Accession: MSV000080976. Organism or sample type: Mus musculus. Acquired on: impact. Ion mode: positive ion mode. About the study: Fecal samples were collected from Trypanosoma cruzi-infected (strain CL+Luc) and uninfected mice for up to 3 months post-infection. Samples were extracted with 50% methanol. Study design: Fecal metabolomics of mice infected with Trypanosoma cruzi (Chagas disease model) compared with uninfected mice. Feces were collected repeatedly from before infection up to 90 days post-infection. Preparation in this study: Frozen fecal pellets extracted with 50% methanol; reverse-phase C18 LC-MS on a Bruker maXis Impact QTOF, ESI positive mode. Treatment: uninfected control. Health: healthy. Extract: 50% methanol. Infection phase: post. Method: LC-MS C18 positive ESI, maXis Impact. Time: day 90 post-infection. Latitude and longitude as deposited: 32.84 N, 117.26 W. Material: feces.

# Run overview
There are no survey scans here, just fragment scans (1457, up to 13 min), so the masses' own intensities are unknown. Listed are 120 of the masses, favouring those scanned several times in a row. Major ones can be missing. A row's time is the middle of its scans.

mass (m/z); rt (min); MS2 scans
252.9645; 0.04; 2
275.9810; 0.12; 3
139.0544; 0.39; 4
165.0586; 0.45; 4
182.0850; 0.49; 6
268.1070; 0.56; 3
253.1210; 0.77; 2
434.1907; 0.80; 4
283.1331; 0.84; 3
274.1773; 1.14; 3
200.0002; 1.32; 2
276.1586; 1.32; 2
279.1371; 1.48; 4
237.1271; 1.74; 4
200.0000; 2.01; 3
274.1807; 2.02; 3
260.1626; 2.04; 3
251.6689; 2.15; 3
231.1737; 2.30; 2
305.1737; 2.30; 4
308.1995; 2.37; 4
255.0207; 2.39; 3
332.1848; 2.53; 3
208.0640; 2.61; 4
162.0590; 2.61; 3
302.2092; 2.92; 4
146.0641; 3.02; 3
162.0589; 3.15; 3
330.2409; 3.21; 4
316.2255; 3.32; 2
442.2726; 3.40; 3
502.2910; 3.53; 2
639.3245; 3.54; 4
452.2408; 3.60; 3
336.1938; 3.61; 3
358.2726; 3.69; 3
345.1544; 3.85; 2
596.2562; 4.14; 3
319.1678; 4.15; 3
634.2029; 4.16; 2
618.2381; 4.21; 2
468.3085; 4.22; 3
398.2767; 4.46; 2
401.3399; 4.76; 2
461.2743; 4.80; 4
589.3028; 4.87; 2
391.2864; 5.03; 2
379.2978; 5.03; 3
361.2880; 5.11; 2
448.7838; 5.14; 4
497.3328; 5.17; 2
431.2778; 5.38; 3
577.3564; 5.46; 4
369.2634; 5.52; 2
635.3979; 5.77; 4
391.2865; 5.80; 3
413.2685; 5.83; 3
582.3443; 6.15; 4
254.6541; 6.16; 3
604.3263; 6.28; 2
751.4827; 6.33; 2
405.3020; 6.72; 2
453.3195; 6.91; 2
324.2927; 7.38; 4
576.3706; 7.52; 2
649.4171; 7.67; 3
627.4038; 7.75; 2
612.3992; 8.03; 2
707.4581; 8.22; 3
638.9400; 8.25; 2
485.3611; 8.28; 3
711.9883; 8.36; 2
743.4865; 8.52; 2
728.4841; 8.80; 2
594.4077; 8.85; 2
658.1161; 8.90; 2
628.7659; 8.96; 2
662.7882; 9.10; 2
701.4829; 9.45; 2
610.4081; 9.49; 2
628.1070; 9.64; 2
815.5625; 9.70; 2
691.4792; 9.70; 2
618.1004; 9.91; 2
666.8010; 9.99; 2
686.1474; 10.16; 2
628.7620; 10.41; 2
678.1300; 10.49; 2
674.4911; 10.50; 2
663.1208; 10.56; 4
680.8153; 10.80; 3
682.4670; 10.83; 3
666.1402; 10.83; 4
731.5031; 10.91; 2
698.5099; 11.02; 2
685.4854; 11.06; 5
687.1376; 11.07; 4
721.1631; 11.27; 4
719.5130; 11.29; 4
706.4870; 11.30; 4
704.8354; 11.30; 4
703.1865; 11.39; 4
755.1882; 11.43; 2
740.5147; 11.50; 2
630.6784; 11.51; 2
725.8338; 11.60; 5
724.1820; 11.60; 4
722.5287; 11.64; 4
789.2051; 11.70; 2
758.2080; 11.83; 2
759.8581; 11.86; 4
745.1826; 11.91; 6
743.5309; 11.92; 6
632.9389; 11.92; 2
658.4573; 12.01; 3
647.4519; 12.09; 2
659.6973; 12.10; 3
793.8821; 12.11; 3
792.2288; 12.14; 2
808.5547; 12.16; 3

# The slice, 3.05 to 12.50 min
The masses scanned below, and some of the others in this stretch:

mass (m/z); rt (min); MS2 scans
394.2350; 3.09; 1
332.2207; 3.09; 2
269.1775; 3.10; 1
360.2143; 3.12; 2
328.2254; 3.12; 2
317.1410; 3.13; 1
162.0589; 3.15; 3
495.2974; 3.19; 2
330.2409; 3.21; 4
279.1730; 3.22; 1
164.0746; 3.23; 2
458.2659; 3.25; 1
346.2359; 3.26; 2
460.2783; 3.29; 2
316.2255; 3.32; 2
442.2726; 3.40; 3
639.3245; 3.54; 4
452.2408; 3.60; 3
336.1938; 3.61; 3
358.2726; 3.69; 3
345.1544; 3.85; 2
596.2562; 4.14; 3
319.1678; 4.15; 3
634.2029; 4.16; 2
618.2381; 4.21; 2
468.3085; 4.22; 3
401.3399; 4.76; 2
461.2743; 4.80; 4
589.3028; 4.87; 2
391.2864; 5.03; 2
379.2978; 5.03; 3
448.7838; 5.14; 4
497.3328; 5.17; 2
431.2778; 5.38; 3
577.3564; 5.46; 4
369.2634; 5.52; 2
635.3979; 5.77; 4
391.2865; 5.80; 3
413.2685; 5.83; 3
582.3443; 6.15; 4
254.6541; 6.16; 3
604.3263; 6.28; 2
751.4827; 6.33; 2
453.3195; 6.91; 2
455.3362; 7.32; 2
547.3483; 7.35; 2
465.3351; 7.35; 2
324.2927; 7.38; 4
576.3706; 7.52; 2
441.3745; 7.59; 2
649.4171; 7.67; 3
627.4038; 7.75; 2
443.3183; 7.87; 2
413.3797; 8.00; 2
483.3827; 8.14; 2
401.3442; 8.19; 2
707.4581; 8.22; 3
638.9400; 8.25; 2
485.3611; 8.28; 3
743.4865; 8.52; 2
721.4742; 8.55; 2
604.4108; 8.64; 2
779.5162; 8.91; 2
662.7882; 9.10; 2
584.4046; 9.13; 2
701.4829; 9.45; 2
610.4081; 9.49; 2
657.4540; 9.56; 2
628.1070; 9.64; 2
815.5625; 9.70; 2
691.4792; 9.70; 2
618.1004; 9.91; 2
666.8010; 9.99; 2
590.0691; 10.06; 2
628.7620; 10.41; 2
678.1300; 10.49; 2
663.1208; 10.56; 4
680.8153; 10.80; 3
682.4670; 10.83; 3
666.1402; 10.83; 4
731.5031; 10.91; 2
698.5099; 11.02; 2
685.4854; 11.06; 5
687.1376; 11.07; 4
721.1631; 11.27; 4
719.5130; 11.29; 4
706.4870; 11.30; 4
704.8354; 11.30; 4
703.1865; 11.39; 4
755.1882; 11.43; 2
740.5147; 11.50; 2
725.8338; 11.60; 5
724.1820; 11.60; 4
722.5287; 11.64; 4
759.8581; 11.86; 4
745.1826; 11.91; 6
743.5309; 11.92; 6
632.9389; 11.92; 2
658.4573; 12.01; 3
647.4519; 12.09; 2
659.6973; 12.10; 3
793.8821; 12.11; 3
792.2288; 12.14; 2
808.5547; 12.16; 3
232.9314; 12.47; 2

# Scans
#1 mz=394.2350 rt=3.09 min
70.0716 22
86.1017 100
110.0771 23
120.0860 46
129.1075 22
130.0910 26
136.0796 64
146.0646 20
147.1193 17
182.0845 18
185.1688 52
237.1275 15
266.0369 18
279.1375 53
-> Ion formula probably C20H32N3O5+. A better scan would help confirm this. Some main peaks are unassigned, so the spectrum may be mixed.

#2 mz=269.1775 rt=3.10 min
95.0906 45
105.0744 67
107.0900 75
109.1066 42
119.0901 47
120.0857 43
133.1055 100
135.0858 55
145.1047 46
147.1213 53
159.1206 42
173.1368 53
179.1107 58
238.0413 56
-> Ion formula probably C15H25O4+. A better scan would help confirm this. Some main peaks are unassigned, so the spectrum may be mixed.

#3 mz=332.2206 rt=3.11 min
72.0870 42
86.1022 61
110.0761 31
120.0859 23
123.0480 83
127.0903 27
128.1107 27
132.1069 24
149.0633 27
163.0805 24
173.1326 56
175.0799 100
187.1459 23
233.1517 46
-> Ion formula probably C15H30N3O5+. A better scan would help confirm this. Some main peaks are unassigned, so the spectrum may be mixed.

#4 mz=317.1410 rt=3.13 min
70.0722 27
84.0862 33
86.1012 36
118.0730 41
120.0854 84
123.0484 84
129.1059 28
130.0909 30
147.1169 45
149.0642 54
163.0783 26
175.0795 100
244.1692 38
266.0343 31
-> Ion formula probably C18H21O5+. A better scan would help confirm this. Some main peaks are unassigned, so the spectrum may be mixed.

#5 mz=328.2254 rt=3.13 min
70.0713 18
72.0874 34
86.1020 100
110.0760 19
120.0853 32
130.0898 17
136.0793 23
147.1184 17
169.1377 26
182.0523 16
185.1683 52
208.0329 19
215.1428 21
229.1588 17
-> The ion is C16H30N3O4+. A better scan would help confirm this. Some main peaks are unassigned, so the spectrum may be mixed.

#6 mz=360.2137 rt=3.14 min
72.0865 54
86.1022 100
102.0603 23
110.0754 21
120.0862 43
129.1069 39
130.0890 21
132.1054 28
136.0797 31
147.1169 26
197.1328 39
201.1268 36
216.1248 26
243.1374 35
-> The ion is C16H30N3O6+. A better scan would help confirm this. Some main peaks are unassigned, so the spectrum may be mixed.

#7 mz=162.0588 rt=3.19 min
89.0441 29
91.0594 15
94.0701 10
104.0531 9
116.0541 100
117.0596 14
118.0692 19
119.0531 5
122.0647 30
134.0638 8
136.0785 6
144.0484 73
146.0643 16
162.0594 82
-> The ion is C6H12NO2S+. A better scan would help confirm this. Confidence 0.94.
Peaks: 89.0441: C4H9S+ (loss of C2H3NO2); 91.0594: C4H11S+ (loss of C2HNO2); 104.0531: C4H10NS+ (loss of C2H2O2); 116.0541: C5H10NS+ (loss of CH2O2); 118.0692: C5H12NS+ (loss of CO2); 119.0531: C5H11OS+ (loss of HNCO); 134.0638: C5H12NOS+ (loss of CO); 144.0484: C6H10NOS+ (loss of H2O); 162.0594: C6H12NO2S+ (precursor)

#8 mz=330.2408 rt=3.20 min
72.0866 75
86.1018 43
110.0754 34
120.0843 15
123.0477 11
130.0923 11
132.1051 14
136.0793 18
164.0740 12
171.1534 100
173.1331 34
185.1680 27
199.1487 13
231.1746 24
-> Ion formula probably C16H32N3O4+. Some main peaks are unassigned, so the spectrum may be mixed.

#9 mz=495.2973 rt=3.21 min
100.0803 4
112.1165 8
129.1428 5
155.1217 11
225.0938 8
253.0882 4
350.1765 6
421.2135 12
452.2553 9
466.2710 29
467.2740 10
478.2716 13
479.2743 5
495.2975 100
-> Likely formula C28H38N4O4 ([M+H]+, ion C28H39N4O4+). Confidence 0.77. Likely class: Macrolactams.
Structure candidates for C28H38N4O4 [M+H]+, most likely first: O=C1CC2NCCCNCCCCN(CCCN1)C(=O)CCc1ccc(O)c(c1)Oc1ccc2cc1 (in silico), p=17%; none of these, p=83%
Peaks: 225.0938: C15H13O2+; 253.0882: C16H13O3+; 350.1765: C22H24NO3+; 421.2135: C25H29N2O4+ (loss of C3H10N2); 452.2553: C26H34N3O4+ (loss of C2H5N); 466.2710: C27H36N3O4+ (loss of CH3N); 478.2716: C28H36N3O4+ (loss of NH3); 495.2975: C28H39N4O4+ (precursor)

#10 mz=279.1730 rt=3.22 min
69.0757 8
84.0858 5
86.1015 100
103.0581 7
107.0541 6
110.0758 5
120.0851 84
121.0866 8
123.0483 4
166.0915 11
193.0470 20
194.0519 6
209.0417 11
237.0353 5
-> Ion formula probably C15H23N2O3+. A better scan would help confirm this. Some main peaks are unassigned, so the spectrum may be mixed.

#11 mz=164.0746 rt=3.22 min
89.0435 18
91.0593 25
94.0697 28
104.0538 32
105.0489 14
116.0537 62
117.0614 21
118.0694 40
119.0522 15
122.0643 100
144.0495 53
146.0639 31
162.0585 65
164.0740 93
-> Ion formula probably C6H14NO2S+. A better scan would help confirm this. Confidence 0.84.
Peaks: 89.0435: C4H9S+ (loss of C2H5NO2); 91.0593: C4H11S+ (loss of C2H3NO2); 104.0538: C4H10NS+ (loss of C2H4O2); 116.0537: C5H10NS+ (loss of CH4O2); 118.0694: C5H12NS+ (loss of CH2O2); 119.0522: C5H11OS+ (loss of CH3NO); 122.0643: C4H12NOS+ (loss of C2H2O); 146.0639: C6H12NOS+ (loss of H2O); 164.0740: C6H14NO2S+ (precursor)

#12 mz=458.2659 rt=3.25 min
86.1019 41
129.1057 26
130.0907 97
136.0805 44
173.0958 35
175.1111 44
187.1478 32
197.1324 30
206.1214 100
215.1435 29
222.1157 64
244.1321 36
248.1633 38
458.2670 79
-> Likely formula C25H35N3O5 ([M+H]+, ion C25H36N3O5+). Confidence 0.88. Likely class: Phenols. A better scan would help confirm this.
Peaks: 175.1111: C7H15N2O3+; 206.1214: C12H16NO2+; 222.1157: C12H16NO3+; 244.1321: C10H18N3O4+; 248.1633: C10H22N3O4+; 458.2670: C25H36N3O5+ (precursor)

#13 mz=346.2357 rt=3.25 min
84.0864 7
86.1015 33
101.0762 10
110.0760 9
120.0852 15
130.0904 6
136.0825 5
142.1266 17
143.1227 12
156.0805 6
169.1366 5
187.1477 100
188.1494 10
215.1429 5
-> Ion formula probably C16H32N3O5+. A better scan would help confirm this. Confidence 0.55.
Peaks: 169.1366: C9H17N2O+; 187.1477: C9H19N2O2+; 215.1429: C10H19N2O3+

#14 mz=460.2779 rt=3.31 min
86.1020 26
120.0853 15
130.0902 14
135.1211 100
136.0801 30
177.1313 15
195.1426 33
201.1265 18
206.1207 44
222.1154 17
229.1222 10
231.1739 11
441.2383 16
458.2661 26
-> Ion formula probably C20H38N5O7+. A better scan would help confirm this. Some main peaks are unassigned, so the spectrum may be mixed.

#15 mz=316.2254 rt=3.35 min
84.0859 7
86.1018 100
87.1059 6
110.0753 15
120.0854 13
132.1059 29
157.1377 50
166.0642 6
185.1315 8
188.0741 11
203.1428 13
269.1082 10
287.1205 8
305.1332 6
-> Likely formula C15H29N3O4 ([M+H]+, ion C15H30N3O4+). Some main peaks are unassigned, so the spectrum may be mixed.

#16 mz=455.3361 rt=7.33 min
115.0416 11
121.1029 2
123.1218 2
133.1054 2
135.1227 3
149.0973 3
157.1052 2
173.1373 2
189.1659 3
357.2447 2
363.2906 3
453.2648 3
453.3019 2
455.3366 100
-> Ion formula probably C24H48NaO6+. A better scan would help confirm this.

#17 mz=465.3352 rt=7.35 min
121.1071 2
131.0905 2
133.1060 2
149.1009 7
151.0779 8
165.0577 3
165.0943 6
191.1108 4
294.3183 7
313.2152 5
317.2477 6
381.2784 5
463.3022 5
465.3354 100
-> Ion formula probably C29H46NaO3+. This ion alone may not settle the call.

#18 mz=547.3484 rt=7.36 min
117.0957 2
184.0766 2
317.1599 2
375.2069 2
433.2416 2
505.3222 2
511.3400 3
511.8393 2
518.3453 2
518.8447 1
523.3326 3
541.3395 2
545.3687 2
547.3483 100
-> No formula scored well. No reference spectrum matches.

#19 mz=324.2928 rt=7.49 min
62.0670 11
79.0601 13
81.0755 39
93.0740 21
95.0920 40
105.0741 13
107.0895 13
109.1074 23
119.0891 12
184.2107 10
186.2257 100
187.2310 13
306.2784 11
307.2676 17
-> The ion is C20H38NO2+. Some main peaks are unassigned, so the spectrum may be mixed.

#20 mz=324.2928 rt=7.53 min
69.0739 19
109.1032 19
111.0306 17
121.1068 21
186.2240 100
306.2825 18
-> Ion formula probably C20H38NO2+. Confidence 0.65.
Peaks: 109.1032: C8H13+; 186.2240: C12H28N+; 306.2825: C20H36NO+ (loss of H2O)

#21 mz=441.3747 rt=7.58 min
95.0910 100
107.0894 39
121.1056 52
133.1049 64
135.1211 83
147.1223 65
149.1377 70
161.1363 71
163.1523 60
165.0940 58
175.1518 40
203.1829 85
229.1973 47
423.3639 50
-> The ion is C30H49O2+. A better scan would help confirm this. Some main peaks are unassigned, so the spectrum may be mixed.

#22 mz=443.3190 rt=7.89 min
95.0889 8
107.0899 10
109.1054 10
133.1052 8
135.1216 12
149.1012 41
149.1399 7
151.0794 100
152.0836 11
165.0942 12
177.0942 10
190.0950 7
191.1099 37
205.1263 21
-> Ion formula probably C28H43O4+. A better scan would help confirm this. Some main peaks are unassigned, so the spectrum may be mixed.

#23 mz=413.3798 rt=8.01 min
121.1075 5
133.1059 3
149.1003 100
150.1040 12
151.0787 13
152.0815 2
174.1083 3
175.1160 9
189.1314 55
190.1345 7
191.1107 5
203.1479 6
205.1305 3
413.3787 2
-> Ion formula probably C29H49O+. A better scan would help confirm this. Some main peaks are unassigned, so the spectrum may be mixed.

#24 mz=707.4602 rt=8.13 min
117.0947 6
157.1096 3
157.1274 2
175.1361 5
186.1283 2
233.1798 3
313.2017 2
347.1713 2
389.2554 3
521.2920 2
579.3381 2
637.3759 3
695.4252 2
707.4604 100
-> Ion formula probably C34H68NaO13+. A better scan would help confirm this.

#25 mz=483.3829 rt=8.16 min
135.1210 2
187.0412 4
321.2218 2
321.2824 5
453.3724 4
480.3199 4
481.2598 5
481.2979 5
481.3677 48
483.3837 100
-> Ion formula probably C30H52NaO3+. A better scan would help confirm this.

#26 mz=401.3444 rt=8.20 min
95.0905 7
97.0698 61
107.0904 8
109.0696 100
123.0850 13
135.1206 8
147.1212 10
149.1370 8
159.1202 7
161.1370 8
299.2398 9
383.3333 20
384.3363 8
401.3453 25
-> Likely formula C27H44O2 ([M+H]+, ion C27H45O2+). Some main peaks are unassigned, so the spectrum may be mixed.

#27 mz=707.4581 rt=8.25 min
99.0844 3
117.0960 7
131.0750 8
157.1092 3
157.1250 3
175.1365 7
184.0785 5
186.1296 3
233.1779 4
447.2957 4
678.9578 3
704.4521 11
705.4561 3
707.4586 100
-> Ion formula probably C34H68NaO13+. A better scan would help confirm this.

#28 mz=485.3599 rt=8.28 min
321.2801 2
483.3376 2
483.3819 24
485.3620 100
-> The ion is C29H50NaO4+. This ion alone may not settle the call.

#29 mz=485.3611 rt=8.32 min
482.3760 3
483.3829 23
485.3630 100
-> The ion is C29H50NaO4+. This ion alone may not settle the call.

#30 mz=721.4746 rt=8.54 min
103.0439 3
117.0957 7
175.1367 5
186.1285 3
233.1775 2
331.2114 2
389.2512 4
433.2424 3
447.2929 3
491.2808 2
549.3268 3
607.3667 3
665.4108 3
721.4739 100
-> Neutral losses: C4H8 to 665.4108. No formula scored well. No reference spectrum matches.

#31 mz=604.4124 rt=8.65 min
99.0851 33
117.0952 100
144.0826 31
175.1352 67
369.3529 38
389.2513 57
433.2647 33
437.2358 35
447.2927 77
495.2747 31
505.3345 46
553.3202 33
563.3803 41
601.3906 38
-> No formula scored well. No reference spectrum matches.

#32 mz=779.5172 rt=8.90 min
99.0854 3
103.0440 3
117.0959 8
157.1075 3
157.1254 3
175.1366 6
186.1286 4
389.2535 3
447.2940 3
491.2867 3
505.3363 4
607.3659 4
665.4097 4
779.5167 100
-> No formula scored well. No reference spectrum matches.

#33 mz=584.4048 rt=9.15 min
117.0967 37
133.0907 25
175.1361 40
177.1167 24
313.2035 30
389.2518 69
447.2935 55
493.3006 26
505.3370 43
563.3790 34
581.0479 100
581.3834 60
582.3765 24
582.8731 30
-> Ion formula probably C28H58NO11+. The call may need more than this one scan. Some main peaks are unassigned, so the spectrum may be mixed.

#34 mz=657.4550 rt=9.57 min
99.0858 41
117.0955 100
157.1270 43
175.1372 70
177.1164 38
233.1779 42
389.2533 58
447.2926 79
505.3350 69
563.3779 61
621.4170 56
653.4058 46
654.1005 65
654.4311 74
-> Ion formula probably C34H66NaO10+. The call may need more than this one scan.

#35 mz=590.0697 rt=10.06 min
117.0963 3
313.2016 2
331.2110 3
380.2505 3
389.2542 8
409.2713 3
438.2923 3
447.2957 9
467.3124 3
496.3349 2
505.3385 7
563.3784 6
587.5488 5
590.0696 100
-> Reads as inorganic or metal-containing ion. A better scan would help confirm this. Confidence 0.78.

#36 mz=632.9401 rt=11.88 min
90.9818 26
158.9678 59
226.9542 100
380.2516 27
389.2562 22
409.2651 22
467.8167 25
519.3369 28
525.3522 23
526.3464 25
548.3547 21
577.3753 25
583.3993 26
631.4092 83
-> Reads as inorganic or metal-containing ion. Confidence 0.80.

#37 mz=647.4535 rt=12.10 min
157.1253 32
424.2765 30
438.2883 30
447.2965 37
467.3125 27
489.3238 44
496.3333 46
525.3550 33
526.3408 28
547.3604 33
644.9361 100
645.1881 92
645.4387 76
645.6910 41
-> No formula scored well. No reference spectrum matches.

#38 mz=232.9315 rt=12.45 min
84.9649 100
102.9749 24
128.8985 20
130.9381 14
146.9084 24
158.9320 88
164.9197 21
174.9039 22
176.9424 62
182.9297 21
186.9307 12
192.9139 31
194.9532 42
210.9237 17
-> Reads as inorganic or metal-containing ion. Confidence 0.80.

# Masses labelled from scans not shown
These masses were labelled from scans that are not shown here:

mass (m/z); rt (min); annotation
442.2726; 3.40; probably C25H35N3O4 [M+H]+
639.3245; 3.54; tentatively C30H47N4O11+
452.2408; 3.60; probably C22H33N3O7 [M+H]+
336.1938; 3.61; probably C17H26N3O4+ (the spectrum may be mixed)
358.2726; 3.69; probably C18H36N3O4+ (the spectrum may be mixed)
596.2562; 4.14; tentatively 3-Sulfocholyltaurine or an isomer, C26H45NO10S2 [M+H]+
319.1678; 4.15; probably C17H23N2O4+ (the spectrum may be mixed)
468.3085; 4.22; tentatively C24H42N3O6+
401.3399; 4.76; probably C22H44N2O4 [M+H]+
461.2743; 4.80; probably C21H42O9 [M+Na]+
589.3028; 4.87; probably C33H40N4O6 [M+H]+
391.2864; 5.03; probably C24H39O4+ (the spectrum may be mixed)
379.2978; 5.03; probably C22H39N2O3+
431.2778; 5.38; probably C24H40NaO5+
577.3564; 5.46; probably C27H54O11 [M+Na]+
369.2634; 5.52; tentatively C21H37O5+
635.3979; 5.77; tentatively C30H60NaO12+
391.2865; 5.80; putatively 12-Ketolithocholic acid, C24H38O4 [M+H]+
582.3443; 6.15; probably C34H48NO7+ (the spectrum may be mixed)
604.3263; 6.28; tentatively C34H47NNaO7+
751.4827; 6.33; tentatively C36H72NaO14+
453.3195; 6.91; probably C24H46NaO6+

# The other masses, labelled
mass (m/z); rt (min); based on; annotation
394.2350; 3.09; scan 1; tentatively C20H32N3O5+ (the spectrum may be mixed)
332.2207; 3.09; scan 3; tentatively C15H30N3O5+ (the spectrum may be mixed)
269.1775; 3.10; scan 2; tentatively C15H25O4+ (the spectrum may be mixed)
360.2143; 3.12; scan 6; probably C16H30N3O6+ (the spectrum may be mixed)
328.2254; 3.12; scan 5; probably C16H30N3O4+ (the spectrum may be mixed)
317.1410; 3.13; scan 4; tentatively C18H21O5+ (the spectrum may be mixed)
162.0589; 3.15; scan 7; probably C6H12NO2S+
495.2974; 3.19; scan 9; probably C28H38N4O4 [M+H]+
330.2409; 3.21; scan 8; tentatively C16H32N3O4+ (the spectrum may be mixed)
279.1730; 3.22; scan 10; tentatively C15H23N2O3+ (the spectrum may be mixed)
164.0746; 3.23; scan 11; tentatively C6H14NO2S+
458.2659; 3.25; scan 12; probably C25H35N3O5 [M+H]+
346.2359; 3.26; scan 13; tentatively C16H32N3O5+
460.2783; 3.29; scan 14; tentatively C20H38N5O7+ (the spectrum may be mixed)
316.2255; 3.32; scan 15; probably C15H29N3O4 [M+H]+ (the spectrum may be mixed)
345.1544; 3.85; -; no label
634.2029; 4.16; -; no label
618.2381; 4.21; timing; probably [M+Na]+ of the molecule that gives 596.2562 (tentatively 3-Sulfocholyltaurine or an isomer)
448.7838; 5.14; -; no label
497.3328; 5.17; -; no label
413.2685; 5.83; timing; probably [M+Na]+ of the molecule that gives 391.2865 (putatively 12-Ketolithocholic acid)
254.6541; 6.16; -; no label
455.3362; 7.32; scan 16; tentatively C24H48NaO6+
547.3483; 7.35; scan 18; no label
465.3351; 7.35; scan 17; tentatively C29H46NaO3+
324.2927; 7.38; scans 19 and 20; probably C20H38NO2+ (the spectrum may be mixed)
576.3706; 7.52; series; probably an ethoxylated polymer, in a series with steps of C2H4O
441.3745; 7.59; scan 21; probably C30H49O2+ (the spectrum may be mixed)
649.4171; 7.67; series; probably an ethoxylated polymer, in a series with steps of C2H4O
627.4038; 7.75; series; probably an ethoxylated polymer, in a series with steps of C2H4O
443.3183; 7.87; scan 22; tentatively C28H43O4+ (the spectrum may be mixed)
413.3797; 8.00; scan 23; tentatively C29H49O+ (the spectrum may be mixed)
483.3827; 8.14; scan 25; tentatively C30H52NaO3+
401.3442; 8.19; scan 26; probably C27H44O2 [M+H]+ (the spectrum may be mixed)
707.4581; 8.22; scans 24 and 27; tentatively C34H68NaO13+, in a PEG-type series, so probably a contaminant
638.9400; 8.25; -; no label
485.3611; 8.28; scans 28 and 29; probably C29H50NaO4+
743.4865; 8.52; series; probably an ethoxylated polymer, in a series with steps of C2H4O
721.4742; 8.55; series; probably an ethoxylated polymer, in a series with steps of C2H4O
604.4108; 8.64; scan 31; no label
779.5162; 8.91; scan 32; no label
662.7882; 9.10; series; probably an ethoxylated polymer, in a series with steps of C2H4O
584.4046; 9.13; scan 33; tentatively C28H58NO11+ (the spectrum may be mixed)
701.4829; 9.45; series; probably an ethoxylated polymer, in a series with steps of C2H4O
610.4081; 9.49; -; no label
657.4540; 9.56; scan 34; tentatively C34H66NaO10+, in a PEG-type series, so probably a contaminant
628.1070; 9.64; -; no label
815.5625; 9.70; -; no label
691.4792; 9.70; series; probably an ethoxylated polymer, in a series with steps of C2H4O
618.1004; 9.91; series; probably an ethoxylated polymer, in a series with steps of C2H4O
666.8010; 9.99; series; probably an ethoxylated polymer, in a series with steps of C2H4O
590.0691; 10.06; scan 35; probably an inorganic or metal-containing ion
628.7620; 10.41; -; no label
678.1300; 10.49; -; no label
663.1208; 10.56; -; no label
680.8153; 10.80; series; probably an ethoxylated polymer, in a series with steps of C2H4O
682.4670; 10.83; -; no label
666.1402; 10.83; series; probably an ethoxylated polymer, in a series with steps of C2H4O
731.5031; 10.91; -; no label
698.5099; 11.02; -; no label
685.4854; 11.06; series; probably an ethoxylated polymer, in a series with steps of C2H4O
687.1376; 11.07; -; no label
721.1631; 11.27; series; probably an ethoxylated polymer, in a series with steps of C2H4O
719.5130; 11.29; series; probably an ethoxylated polymer, in a series with steps of C2H4O
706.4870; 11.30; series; probably an ethoxylated polymer, in a series with steps of C2H4O
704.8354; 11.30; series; probably an ethoxylated polymer, in a series with steps of C2H4O
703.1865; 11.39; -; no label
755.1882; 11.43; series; probably an ethoxylated polymer, in a series with steps of C2H4O
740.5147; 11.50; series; probably an ethoxylated polymer, in a series with steps of C2H4O
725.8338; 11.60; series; probably an ethoxylated polymer, in a series with steps of C2H4O
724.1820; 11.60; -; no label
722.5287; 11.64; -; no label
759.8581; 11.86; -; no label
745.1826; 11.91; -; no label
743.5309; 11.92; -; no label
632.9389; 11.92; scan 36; probably an inorganic or metal-containing ion
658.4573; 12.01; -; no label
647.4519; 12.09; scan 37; no label
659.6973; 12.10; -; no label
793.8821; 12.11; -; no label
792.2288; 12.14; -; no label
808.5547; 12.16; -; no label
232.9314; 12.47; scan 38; probably an inorganic or metal-containing ion

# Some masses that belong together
- At 4.14 min, 2 masses probably come from one molecule, tentatively 3-Sulfocholyltaurine or an isomer (C26H45NO10S2): 596.2562 [M+H]+ and 618.2381 [M+Na]+.
- At 5.80 min, 2 masses probably come from one molecule, putatively 12-Ketolithocholic acid (C24H38O4): 391.2865 [M+H]+ and 413.2685 [M+Na]+.